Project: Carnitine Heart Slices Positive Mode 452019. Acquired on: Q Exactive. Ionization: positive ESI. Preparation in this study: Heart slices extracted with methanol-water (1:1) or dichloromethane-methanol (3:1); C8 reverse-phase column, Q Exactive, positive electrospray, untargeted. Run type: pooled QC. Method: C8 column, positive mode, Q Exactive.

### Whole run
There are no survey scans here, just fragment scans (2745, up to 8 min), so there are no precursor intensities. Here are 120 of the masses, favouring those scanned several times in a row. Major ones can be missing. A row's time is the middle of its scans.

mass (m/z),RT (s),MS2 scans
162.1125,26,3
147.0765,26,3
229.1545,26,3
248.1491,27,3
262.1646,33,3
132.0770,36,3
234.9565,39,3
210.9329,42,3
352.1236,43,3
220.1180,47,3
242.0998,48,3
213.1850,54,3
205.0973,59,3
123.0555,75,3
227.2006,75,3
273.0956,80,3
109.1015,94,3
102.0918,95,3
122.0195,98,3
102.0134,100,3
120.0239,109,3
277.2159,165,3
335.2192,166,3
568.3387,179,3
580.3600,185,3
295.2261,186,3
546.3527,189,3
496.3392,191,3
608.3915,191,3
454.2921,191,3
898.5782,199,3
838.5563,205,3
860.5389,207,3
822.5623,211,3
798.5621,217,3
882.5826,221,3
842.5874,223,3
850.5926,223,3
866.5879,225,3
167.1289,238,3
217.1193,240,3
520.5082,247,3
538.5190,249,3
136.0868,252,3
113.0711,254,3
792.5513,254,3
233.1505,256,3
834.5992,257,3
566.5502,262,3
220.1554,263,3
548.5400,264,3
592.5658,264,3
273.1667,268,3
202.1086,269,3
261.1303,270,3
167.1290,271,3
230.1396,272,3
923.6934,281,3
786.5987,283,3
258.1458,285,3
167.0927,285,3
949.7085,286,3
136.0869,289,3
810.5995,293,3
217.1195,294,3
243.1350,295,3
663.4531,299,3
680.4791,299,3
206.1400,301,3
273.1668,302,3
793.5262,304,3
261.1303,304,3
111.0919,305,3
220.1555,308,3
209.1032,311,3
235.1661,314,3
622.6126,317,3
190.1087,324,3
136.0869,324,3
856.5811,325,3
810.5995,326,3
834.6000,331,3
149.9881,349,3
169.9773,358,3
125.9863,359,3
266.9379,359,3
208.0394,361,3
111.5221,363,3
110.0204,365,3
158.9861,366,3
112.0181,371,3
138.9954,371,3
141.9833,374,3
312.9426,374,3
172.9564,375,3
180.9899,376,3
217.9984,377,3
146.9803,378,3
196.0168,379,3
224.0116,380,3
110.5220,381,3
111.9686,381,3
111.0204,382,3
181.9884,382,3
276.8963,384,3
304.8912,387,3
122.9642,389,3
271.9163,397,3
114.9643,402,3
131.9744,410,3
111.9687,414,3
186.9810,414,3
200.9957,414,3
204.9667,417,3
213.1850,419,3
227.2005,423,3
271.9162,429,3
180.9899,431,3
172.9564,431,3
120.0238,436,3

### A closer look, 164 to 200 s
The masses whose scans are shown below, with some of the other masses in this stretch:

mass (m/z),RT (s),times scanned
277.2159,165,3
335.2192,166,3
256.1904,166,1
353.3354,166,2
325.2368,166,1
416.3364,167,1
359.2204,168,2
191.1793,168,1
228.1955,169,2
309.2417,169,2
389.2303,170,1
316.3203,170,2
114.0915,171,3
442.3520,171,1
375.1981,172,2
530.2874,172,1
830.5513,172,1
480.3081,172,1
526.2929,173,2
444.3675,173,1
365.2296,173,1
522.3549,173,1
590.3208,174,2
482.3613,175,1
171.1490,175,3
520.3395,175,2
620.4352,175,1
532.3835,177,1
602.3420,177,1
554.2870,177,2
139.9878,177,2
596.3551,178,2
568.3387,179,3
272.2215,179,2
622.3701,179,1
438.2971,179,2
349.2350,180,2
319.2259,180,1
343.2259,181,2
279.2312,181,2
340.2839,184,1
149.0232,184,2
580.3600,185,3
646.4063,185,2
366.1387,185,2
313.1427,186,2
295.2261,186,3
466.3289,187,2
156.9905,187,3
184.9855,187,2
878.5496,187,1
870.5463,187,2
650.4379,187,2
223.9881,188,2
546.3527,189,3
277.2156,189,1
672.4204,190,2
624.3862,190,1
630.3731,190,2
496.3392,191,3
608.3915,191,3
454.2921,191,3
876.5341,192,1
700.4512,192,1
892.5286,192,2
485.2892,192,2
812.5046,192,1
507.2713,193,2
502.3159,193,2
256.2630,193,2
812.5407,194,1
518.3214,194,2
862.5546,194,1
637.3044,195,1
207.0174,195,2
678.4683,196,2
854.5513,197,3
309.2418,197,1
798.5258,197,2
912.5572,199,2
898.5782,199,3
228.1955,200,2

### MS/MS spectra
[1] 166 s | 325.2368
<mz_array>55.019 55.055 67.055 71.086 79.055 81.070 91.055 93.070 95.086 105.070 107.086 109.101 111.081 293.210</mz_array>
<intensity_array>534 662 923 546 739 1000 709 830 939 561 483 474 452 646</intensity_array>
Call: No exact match. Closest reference: Oxandrolone, CC12COC(=O)CC1CCC1C2CCC2(C)C1CCC2(C)O ([M+H]+ 307.2268), shifted by +18.0106 (+H2O). Ion formula C19H33O4+. The formula is firmer than the structure.
Peaks:
  55.019 = C3H3O+
  55.055 = C4H7+
  67.055 = C5H7+
  79.055 = C6H7+
  81.070 = C6H9+
  91.055 = C7H7+
  93.070 = C7H9+
  95.086 = C7H11+
  105.070 = C8H9+
  107.086 = C8H11+
  109.101 = C8H13+
  111.081 = C7H11O+

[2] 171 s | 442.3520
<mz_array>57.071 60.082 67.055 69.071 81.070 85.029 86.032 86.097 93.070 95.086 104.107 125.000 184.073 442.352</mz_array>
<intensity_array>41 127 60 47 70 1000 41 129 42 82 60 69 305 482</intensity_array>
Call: [M+H]+ of CAR 18:1;O, C25H47NO5 (rule-based lipid annotation).
Peaks:
  57.071 = C4H9+
  60.082 = C3H10N+
  67.055 = C5H7+
  69.071 = C5H9+
  81.070 = C6H9+
  85.029 = C4H5O2+
  86.097 = C5H12N+
  93.070 = C7H9+
  95.086 = C7H11+
  104.107 = C5H14NO+
  442.352 = C25H48NO5+ (precursor)

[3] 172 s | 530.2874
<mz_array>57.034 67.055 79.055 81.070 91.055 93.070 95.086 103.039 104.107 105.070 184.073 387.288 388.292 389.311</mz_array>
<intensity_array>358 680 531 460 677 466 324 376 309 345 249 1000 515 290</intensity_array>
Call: Best ion formula, uncertain: C26H45NO8P+.
Peaks:
  57.034 = C3H5O+
  67.055 = C5H7+
  79.055 = C6H7+
  81.070 = C6H9+
  91.055 = C7H7+
  93.070 = C7H9+
  95.086 = C7H11+
  103.039 = C4H7O3+
  104.107 = C5H14NO+
  105.070 = C8H9+
  184.073 = C5H15NO4P+

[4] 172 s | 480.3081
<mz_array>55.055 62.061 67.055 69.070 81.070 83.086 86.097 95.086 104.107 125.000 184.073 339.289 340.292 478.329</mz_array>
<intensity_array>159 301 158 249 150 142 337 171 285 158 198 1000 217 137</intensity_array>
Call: Comes out with scan 2, and together they fit one molecule, C25H47NO5, as [M+H]+ there and [M+K]+ here. Going by this scan only: Composition C23H47NO7P+; not identified further. Likely class: Glycerophospholipids.
Peaks:
  55.055 = C4H7+
  62.061 = C2H8NO+
  67.055 = C5H7+
  69.070 = C5H9+
  81.070 = C6H9+
  83.086 = C6H11+
  86.097 = C5H12N+
  95.086 = C7H11+
  104.107 = C5H14NO+
  125.000 = C2H6O4P+
  184.073 = C5H15NO4P+

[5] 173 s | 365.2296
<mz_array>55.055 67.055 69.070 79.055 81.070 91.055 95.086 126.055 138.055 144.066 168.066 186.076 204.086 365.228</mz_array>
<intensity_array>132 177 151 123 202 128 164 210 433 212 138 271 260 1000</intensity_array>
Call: Low-mass fragments fit 144.066 C6H10NO3+, 95.086 C7H11+, 91.055 C7H7+, 81.070 C6H9+, 79.055 C6H7+, 69.070 C5H9+, 67.055 C5H7+, 55.055 C4H7+. Often a marker: 91.055 (benzyl or tropylium); isomers are possible.

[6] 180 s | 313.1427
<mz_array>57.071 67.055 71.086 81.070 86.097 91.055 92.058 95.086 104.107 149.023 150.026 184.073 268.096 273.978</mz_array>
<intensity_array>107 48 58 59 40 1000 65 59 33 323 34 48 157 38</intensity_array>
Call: Composition C19H21O4+; not identified further. Likely class: Benzene and substituted derivatives.
Peaks:
  57.071 = C4H9+
  67.055 = C5H7+
  71.086 = C5H11+
  81.070 = C6H9+
  91.055 = C7H7+
  95.086 = C7H11+
  149.023 = C8H5O3+

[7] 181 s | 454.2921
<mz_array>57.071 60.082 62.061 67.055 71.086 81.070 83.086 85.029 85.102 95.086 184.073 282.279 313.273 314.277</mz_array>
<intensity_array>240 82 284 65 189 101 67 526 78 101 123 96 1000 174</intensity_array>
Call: Composition C21H45NO7P+; not identified further. Likely class: Glycerophospholipids.
Peaks:
  57.071 = C4H9+
  60.082 = C3H10N+
  62.061 = C2H8NO+
  67.055 = C5H7+
  71.086 = C5H11+
  81.070 = C6H9+
  83.086 = C6H11+
  85.029 = C4H5O2+
  85.102 = C6H13+
  95.086 = C7H11+
  184.073 = C5H15NO4P+
  282.279 = C18H36NO+

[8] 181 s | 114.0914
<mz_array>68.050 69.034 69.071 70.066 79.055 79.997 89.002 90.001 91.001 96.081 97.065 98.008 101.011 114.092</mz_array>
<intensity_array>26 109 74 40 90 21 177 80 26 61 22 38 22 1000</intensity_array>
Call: Ion C6H12NO+, likely [M+H]+ of C6H11NO; structure open.
Ranked candidates:
  Caprolactam, OC1=NCCCCC1 as [M+H]+, p=0.43
  Aminocaproic acid, NCCCCCC(=O)O as [M+H-H2O]+, p=0.05
  something else, p=0.52
Peaks:
  68.050 = C4H6N+ (C2H6O lost)
  69.034 = C4H5O+ (C2H7N lost)
  69.071 = C5H9+ (CH3NO lost)
  70.066 = C4H8N+ (C2H4O lost)
  79.055 = C6H7+ (H2O + NH3 lost)
  96.081 = C6H10N+ (H2O lost)
  97.065 = C6H9O+ (NH3 lost)
  114.092 = C6H12NO+ (precursor)

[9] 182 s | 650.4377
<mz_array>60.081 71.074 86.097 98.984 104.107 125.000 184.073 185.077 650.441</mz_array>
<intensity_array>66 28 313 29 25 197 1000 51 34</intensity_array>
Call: Probably PC 25:1;O, C33H65NO9P, as [M]+.
Peaks:
  60.081 = C3H10N+
  86.097 = C5H12N+
  125.000 = C2H6O4P+
  184.073 = C5H15NO4P+
  650.441 = C33H65NO9P+ (precursor)

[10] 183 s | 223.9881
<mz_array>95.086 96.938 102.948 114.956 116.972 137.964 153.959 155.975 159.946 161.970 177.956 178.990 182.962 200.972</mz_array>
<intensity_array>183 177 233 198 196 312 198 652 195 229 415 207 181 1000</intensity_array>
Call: Likely inorganic or metal-containing ion.

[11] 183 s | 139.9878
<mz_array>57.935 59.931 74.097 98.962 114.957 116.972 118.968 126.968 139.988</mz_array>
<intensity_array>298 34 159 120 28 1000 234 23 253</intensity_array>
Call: Likely inorganic or metal-containing ion.

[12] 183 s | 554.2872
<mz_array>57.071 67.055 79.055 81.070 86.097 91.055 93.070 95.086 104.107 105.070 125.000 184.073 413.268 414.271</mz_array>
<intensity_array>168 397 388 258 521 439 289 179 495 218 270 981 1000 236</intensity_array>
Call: Low-mass fragments fit 105.070 C8H9+, 104.107 C5H14NO+, 95.086 C7H11+, 93.070 C7H9+, 91.055 C7H7+, 86.097 C5H12N+, 81.070 C6H9+, 79.055 C6H7+, 67.055 C5H7+, 57.071 C4H9+. Often a marker: 104.107 (choline), 91.055 (benzyl or tropylium); isomers are possible. Ranked ion formulas (unconfirmed): C28H45NO8P+ 0.42.

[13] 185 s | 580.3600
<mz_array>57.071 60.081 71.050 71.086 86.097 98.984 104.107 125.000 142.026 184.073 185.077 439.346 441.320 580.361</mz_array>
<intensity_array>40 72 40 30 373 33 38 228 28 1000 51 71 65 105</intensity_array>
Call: Best ion formula, uncertain: C28H55NO9P+. Likely class: Glycerophospholipids.
Peaks:
  57.071 = C4H9+
  60.081 = C3H10N+
  71.050 = C4H7O+
  86.097 = C5H12N+
  125.000 = C2H6O4P+
  184.073 = C5H15NO4P+
  580.361 = C28H55NO9P+ (precursor)

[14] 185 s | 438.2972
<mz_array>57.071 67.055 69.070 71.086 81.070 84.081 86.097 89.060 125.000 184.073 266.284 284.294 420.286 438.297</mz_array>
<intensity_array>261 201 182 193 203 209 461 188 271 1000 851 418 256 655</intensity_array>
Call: Ion C21H45NO6P+, likely [M+H]+ of C21H44NO6P; structure open.
Peaks:
  57.071 = C4H9+
  67.055 = C5H7+
  69.070 = C5H9+
  71.086 = C5H11+
  81.070 = C6H9+
  84.081 = C5H10N+
  86.097 = C5H12N+
  125.000 = C2H6O4P+
  184.073 = C5H15NO4P+
  266.284 = C18H36N+
  284.294 = C18H38NO+
  438.297 = C21H45NO6P+ (precursor)

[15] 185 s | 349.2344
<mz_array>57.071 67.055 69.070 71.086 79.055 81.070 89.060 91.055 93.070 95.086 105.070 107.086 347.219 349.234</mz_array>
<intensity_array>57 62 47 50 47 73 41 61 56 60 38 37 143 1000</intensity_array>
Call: Ion C19H34NaO4+, likely [M+Na]+ of C19H34O4; structure open.
Peaks:
  57.071 = C4H9+
  67.055 = C5H7+
  69.070 = C5H9+
  71.086 = C5H11+
  79.055 = C6H7+
  81.070 = C6H9+
  91.055 = C7H7+
  93.070 = C7H9+
  95.086 = C7H11+
  105.070 = C8H9+
  107.086 = C8H11+
  349.234 = C19H34NaO4+ (precursor)

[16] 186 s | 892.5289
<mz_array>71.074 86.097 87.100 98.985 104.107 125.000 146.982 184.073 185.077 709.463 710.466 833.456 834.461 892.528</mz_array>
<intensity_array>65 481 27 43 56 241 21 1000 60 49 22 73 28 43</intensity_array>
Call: Best ion formula, uncertain: C46H80NNaO12P+. This ion alone may not settle the call.
Peaks:
  86.097 = C5H12N+
  104.107 = C5H14NO+
  892.528 = C46H80NNaO12P+ (precursor)

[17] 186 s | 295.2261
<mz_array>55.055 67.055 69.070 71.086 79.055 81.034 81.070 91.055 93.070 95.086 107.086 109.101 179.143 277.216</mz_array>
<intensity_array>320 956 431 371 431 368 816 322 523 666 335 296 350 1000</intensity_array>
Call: Composition C18H31O3+; not identified further.
Peaks:
  55.055 = C4H7+
  67.055 = C5H7+
  69.070 = C5H9+
  71.086 = C5H11+
  79.055 = C6H7+
  81.034 = C5H5O+
  81.070 = C6H9+
  91.055 = C7H7+
  93.070 = C7H9+
  95.086 = C7H11+
  107.086 = C8H11+
  109.101 = C8H13+
  179.143 = C12H19O+

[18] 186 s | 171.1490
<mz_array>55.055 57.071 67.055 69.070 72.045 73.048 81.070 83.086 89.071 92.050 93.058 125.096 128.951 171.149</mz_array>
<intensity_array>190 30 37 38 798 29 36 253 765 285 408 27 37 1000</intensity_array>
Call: Ion C9H19N2O+, likely [M+H]+ of C9H18N2O; structure open.
Ranked candidates for C9H18N2O [M+H]+:
  3-Cyclohexyl-1,1-dimethylurea, CN(C)C(=O)NC1CCCCC1, p=0.35
  something else, p=0.65
Peaks:
  55.055 = C4H7+
  67.055 = C5H7+
  69.070 = C5H9+
  72.045 = C3H6NO+ (C6H13N lost)
  81.070 = C6H9+ (C3H10N2O lost)
  83.086 = C6H11+ (C3H8N2O lost)
  89.071 = C3H9N2O+ (C6H10 lost)
  92.050 = C6H6N+
  93.058 = C6H7N+•
  171.149 = C9H19N2O+ (precursor)

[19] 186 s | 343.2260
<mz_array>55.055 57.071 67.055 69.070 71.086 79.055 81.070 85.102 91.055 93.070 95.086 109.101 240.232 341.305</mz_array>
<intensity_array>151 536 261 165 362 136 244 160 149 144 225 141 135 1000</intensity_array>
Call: Composition C22H31O3+; not identified further.
Peaks:
  55.055 = C4H7+
  57.071 = C4H9+
  67.055 = C5H7+
  69.070 = C5H9+
  71.086 = C5H11+
  79.055 = C6H7+
  81.070 = C6H9+
  85.102 = C6H13+
  91.055 = C7H7+
  93.070 = C7H9+
  95.086 = C7H11+
  109.101 = C8H13+

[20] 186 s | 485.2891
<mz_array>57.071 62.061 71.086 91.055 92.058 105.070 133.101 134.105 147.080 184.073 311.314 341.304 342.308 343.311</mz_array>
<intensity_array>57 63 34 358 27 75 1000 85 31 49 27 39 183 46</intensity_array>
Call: Likely CCCc1ccc(C2OC(C(O)CO)C3OC(c4ccc(CCC)cc4)OC(CCC)C3O2)cc1 (C29H40O6, [M+H]+). Likely class: Benzene and substituted derivatives.
Ranked candidates for C29H40O6 [M+H]+:
  CCCc1ccc(C2OC(C(O)CO)C3OC(c4ccc(CCC)cc4)OC(CCC)C3O2)cc1, p=0.83
  something else, p=0.17
Peaks:
  57.071 = C4H9+
  91.055 = C7H7+ benzyl/tropylium
  105.070 = C8H9+
  133.101 = C10H13+

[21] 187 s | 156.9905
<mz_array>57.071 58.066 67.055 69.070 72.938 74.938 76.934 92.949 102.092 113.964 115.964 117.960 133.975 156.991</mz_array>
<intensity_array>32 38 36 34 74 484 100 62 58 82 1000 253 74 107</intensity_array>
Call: Likely inorganic or metal-containing ion. This scan alone may not settle the call.

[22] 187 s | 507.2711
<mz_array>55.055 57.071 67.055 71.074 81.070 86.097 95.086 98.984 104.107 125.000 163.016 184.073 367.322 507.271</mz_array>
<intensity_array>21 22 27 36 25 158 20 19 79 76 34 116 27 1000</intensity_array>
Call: Comes out with scan 20, and together they fit one molecule, C29H40O6, as [M+H]+ there and [M+Na]+ here. Going by this scan only: Low-mass fragments fit 104.107 C5H14NO+, 95.086 C7H11+, 86.097 C5H12N+, 81.070 C6H9+, 67.055 C5H7+, 57.071 C4H9+, 55.055 C4H7+. Often a marker: 104.107 (choline); isomers are possible.

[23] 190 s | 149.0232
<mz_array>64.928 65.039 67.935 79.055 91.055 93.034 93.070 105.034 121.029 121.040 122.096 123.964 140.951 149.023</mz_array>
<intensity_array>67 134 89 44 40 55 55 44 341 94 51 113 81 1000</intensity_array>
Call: Composition C8H5O3+; not identified further. May be an in-source fragment.

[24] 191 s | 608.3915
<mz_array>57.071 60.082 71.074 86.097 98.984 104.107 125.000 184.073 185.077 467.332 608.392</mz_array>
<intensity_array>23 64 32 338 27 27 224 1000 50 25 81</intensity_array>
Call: A weak lead: PC 22:1;O, C30H58NO9P, [M+H]+.
Peaks:
  60.082 = C3H10N+
  86.097 = C5H12N+
  125.000 = C2H6O4P+
  184.073 = C5H15NO4P+
  608.392 = C30H59NO9P+ (precursor)

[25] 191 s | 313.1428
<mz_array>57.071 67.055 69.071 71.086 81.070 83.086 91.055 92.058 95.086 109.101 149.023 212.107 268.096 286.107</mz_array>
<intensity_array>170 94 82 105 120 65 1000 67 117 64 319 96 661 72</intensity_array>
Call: Likely Benzyl butyl phthalate, CCCCOC(=O)c1ccccc1C(=O)OCc1ccccc1 or a close isomer (C19H20O4, [M+H]+). Likely class: Benzene and substituted derivatives.
Ranked candidates for C19H20O4 [M+H]+:
  Benzyl butyl phthalate, CCCCOC(=O)c1ccccc1C(=O)OCc1ccccc1, p=0.35
  something else, p=0.65
Peaks:
  57.071 = C4H9+
  67.055 = C5H7+
  69.071 = C5H9+
  71.086 = C5H11+
  81.070 = C6H9+
  83.086 = C6H11+
  91.055 = C7H7+
  95.086 = C7H11+
  109.101 = C8H13+
  149.023 = C8H5O3+

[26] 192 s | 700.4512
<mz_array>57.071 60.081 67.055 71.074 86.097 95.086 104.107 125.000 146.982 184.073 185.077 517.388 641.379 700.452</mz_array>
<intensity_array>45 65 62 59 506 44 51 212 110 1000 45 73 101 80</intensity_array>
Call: Composition C35H68NNaO9P+; not identified further. Likely class: Glycerophospholipids. This ion alone may not settle the call.
Peaks:
  57.071 = C4H9+
  60.081 = C3H10N+
  67.055 = C5H7+
  86.097 = C5H12N+
  95.086 = C7H11+
  104.107 = C5H14NO+
  146.982 = C2H5NaO4P+
  641.379 = C32H59NaO9P+ (C3H9N lost)
  700.452 = C35H68NNaO9P+ (precursor)

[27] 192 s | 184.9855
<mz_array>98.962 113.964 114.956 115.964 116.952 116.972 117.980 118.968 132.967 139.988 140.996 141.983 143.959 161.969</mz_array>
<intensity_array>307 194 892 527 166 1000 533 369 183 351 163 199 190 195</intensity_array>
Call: Likely inorganic or metal-containing ion.

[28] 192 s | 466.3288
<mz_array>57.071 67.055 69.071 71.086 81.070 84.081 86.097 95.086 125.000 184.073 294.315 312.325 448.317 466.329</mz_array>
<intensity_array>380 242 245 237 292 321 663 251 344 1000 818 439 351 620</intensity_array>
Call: Composition C23H49NO6P+; not identified further. Likely class: Glycerophospholipids.
Peaks:
  57.071 = C4H9+
  67.055 = C5H7+
  69.071 = C5H9+
  71.086 = C5H11+
  81.070 = C6H9+
  84.081 = C5H10N+
  86.097 = C5H12N+
  95.086 = C7H11+
  125.000 = C2H6O4P+
  184.073 = C5H15NO4P+
  294.315 = C20H40N+
  466.329 = C23H49NO6P+ (precursor)

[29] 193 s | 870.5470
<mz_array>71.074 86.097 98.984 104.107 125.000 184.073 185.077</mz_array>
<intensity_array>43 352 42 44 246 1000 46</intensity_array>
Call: Best ion formula, uncertain: C46H81NO12P+. Likely class: Glycerophospholipids.
Ranked candidates:
  CCCCCC(O)C=CC1C(=O)CC(O)C1CCCCCCC(=O)OC(COC(=O)CCCCCCCCc1oc(CCC)c(C)c1C)COP(=O)(O)OCC[N+](C)(C)C as [M+H]+, p=0.15
  CCCCCC(O)C=CC1C(=O)CC(O)C1CCCCCCC(=O)OCC(COP(=O)(O)OCC[N+](C)(C)C)OC(=O)CCCCCCCCc1oc(CCC)c(C)c1C as [M+H]+, p=0.08
  CCC=CCC(C=CC1C2CC(OO2)C1CC=CCCCC(=O)OC(COC(=O)CCCCCCCC=CCCCCCCCC)COP(=O)([O-])OCC[N+](C)(C)C)OO as [M+H]+, p=0.03
  something else, p=0.74
Peaks:
  86.097 = C5H12N+
  98.984 = H4O4P+
  104.107 = C5H14NO+
  125.000 = C2H6O4P+
  184.073 = C5H15NO4P+

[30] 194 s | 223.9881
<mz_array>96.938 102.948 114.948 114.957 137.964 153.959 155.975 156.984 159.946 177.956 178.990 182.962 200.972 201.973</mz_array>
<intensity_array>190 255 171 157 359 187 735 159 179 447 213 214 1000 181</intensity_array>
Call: Likely inorganic or metal-containing ion.

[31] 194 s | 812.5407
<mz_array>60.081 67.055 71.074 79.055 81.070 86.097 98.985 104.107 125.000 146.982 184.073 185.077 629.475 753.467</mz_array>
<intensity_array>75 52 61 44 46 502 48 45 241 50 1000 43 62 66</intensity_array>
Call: Ion C44H79NO10P+, likely [M+H]+ of C44H78NO10P; structure open. Likely class: Glycerophospholipids.
Peaks:
  60.081 = C3H10N+
  67.055 = C5H7+
  79.055 = C6H7+
  81.070 = C6H9+
  86.097 = C5H12N+
  98.985 = H4O4P+
  104.107 = C5H14NO+
  125.000 = C2H6O4P+
  184.073 = C5H15NO4P+

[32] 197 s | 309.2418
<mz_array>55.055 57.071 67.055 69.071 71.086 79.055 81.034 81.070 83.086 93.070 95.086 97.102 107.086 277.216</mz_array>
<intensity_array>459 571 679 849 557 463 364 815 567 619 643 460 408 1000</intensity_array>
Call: A weak lead: FA 18:3;O methyl ester, C19H32O3, [M+H]+.
Peaks:
  55.055 = C4H7+
  57.071 = C4H9+
  67.055 = C5H7+
  69.071 = C5H9+
  71.086 = C5H11+
  79.055 = C6H7+
  81.034 = C5H5O+
  81.070 = C6H9+
  83.086 = C6H11+
  93.070 = C7H9+
  95.086 = C7H11+
  97.102 = C7H13+
  107.086 = C8H11+
  277.216 = C18H29O2+ (CH4O lost)

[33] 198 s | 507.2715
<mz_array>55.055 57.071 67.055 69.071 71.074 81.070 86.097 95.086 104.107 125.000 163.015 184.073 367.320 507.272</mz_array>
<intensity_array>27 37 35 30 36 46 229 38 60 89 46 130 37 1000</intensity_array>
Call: Appears at about the same time as scan 20, and the two masses fit one molecule, C29H40O6, as [M+H]+ there and [M+Na]+ here. From this scan alone: Low-mass fragments fit 104.107 C5H14NO+, 95.086 C7H11+, 86.097 C5H12N+, 81.070 C6H9+, 69.071 C5H9+, 67.055 C5H7+, 57.071 C4H9+, 55.055 C4H7+. Often a marker: 104.107 (choline); isomers are possible.

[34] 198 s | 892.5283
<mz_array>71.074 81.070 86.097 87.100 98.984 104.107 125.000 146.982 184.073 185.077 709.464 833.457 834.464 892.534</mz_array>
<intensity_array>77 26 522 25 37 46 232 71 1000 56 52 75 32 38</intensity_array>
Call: Best ion formula, uncertain: C46H80NNaO12P+. This ion alone may not settle the call.
Peaks:
  86.097 = C5H12N+
  104.107 = C5H14NO+
  146.982 = C2H5NaO4P+
  833.457 = C43H71NaO12P+ (C3H9N lost)
  892.534 = C46H80NNaO12P+ (precursor)

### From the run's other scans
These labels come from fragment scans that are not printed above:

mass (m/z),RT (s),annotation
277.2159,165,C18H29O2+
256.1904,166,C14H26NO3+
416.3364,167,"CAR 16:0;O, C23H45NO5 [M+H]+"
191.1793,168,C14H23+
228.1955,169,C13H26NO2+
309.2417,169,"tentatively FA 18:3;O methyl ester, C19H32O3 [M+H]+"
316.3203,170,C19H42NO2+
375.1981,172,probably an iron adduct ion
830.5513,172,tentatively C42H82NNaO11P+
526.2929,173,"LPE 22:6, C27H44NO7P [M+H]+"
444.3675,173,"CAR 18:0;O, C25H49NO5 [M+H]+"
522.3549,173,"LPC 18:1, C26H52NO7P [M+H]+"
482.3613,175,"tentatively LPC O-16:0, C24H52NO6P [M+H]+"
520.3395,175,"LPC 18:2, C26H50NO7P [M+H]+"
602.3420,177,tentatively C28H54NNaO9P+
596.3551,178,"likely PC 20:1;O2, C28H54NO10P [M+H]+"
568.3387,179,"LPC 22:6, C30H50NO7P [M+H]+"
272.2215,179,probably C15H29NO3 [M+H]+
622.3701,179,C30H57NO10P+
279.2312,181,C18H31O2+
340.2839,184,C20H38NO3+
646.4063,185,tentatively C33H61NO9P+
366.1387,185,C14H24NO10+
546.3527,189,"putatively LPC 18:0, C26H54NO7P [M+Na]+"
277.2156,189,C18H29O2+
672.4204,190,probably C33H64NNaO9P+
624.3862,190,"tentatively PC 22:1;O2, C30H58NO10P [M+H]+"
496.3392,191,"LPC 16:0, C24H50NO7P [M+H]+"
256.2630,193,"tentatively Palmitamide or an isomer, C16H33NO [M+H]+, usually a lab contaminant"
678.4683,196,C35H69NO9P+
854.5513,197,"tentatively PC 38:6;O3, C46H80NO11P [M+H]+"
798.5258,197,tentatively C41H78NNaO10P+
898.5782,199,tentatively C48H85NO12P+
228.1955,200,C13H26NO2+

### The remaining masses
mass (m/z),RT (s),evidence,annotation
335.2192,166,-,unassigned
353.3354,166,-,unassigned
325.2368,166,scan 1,C19H33O4+
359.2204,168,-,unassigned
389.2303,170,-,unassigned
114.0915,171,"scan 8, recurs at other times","probably C6H11NO [M+H]+ (perhaps background, or a peak's tail)"
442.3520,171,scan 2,"CAR 18:1;O, C25H47NO5 [M+H]+"
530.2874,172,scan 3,tentatively C26H45NO8P+
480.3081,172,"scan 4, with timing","C23H47NO7P+, though it may just be [M+K]+ of the molecule that gives 442.3520 (CAR 18:1;O)"
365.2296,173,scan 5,unassigned
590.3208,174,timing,probably [M+Na]+ of the molecule that gives 568.3387 (LPC 22:6)
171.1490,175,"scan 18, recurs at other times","probably C9H18N2O [M+H]+ (perhaps background, or a peak's tail)"
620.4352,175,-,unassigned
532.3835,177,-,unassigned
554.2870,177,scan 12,unassigned
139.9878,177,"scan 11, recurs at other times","probably an inorganic or metal-containing ion (perhaps background, or a peak's tail)"
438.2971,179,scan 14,probably C21H44NO6P [M+H]+
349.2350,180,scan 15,probably C19H34O4 [M+Na]+
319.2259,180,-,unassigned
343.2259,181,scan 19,C22H31O3+
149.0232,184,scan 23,probably C8H5O3+
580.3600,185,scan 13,tentatively C28H55NO9P+
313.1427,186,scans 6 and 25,"likely Benzyl butyl phthalate or an isomer, C19H20O4 [M+H]+, usually a lab contaminant"
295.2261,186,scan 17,C18H31O3+
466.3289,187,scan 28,C23H49NO6P+
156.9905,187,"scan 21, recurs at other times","probably an inorganic or metal-containing ion (perhaps background, or a peak's tail)"
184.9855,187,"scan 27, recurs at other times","probably an inorganic or metal-containing ion (perhaps background, or a peak's tail)"
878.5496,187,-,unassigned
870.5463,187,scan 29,tentatively C46H81NO12P+
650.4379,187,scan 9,"likely PC 25:1;O, C33H65NO9P [M]+"
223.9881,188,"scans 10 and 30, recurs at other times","probably an inorganic or metal-containing ion (perhaps background, or a peak's tail)"
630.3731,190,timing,probably [M+Na]+ of the molecule that gives 608.3915 (tentatively PC 22:1;O)
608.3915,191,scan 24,"tentatively PC 22:1;O, C30H58NO9P [M+H]+"
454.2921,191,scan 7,C21H45NO7P+
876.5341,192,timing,probably [M+Na]+ of the molecule that gives 854.5513 (tentatively PC 38:6;O3)
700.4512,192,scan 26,probably C35H68NNaO9P+
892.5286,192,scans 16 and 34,tentatively C46H80NNaO12P+
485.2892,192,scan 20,"likely CCCc1ccc(C2OC(C(O)CO)C3OC(c4ccc(CCC)cc4)OC(CCC)C3O2)cc1, C29H40O6 [M+H]+"
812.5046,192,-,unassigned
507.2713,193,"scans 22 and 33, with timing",probably [M+Na]+ of the molecule that gives 485.2892 (C29H40O6)
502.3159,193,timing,probably [M+NH4]+ of the molecule that gives 485.2892 (C29H40O6)
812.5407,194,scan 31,probably C44H78NO10P [M+H]+
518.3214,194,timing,probably [M+Na]+ of the molecule that gives 496.3392 (LPC 16:0)
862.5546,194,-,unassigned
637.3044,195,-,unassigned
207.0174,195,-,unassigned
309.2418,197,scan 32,"tentatively FA 18:3;O methyl ester, C19H32O3 [M+H]+"
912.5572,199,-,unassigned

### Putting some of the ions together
- At 179 s, 2 masses probably come from one molecule, LPC 22:6 (C30H50NO7P): 568.3387 [M+H]+ and 590.3208 [M+Na]+.
- At 191 s, 2 masses probably come from one molecule, LPC 16:0 (C24H50NO7P): 496.3392 [M+H]+ and 518.3214 [M+Na]+.
- At 191 s, 2 masses probably come from one molecule, tentatively PC 22:1;O (C30H58NO9P): 608.3915 [M+H]+ and 630.3731 [M+Na]+.
- At 192 s, 3 masses probably come from one molecule, likely CCCc1ccc(C2OC(C(O)CO)C3OC(c4ccc(CCC)cc4)OC(CCC)C3O2)cc1 (C29H40O6): 485.2892 [M+H]+, 507.2713 [M+Na]+ and 502.3159 [M+NH4]+.
- At 197 s, 2 masses probably come from one molecule, tentatively PC 38:6;O3 (C46H80NO11P): 854.5513 [M+H]+ and 876.5341 [M+Na]+.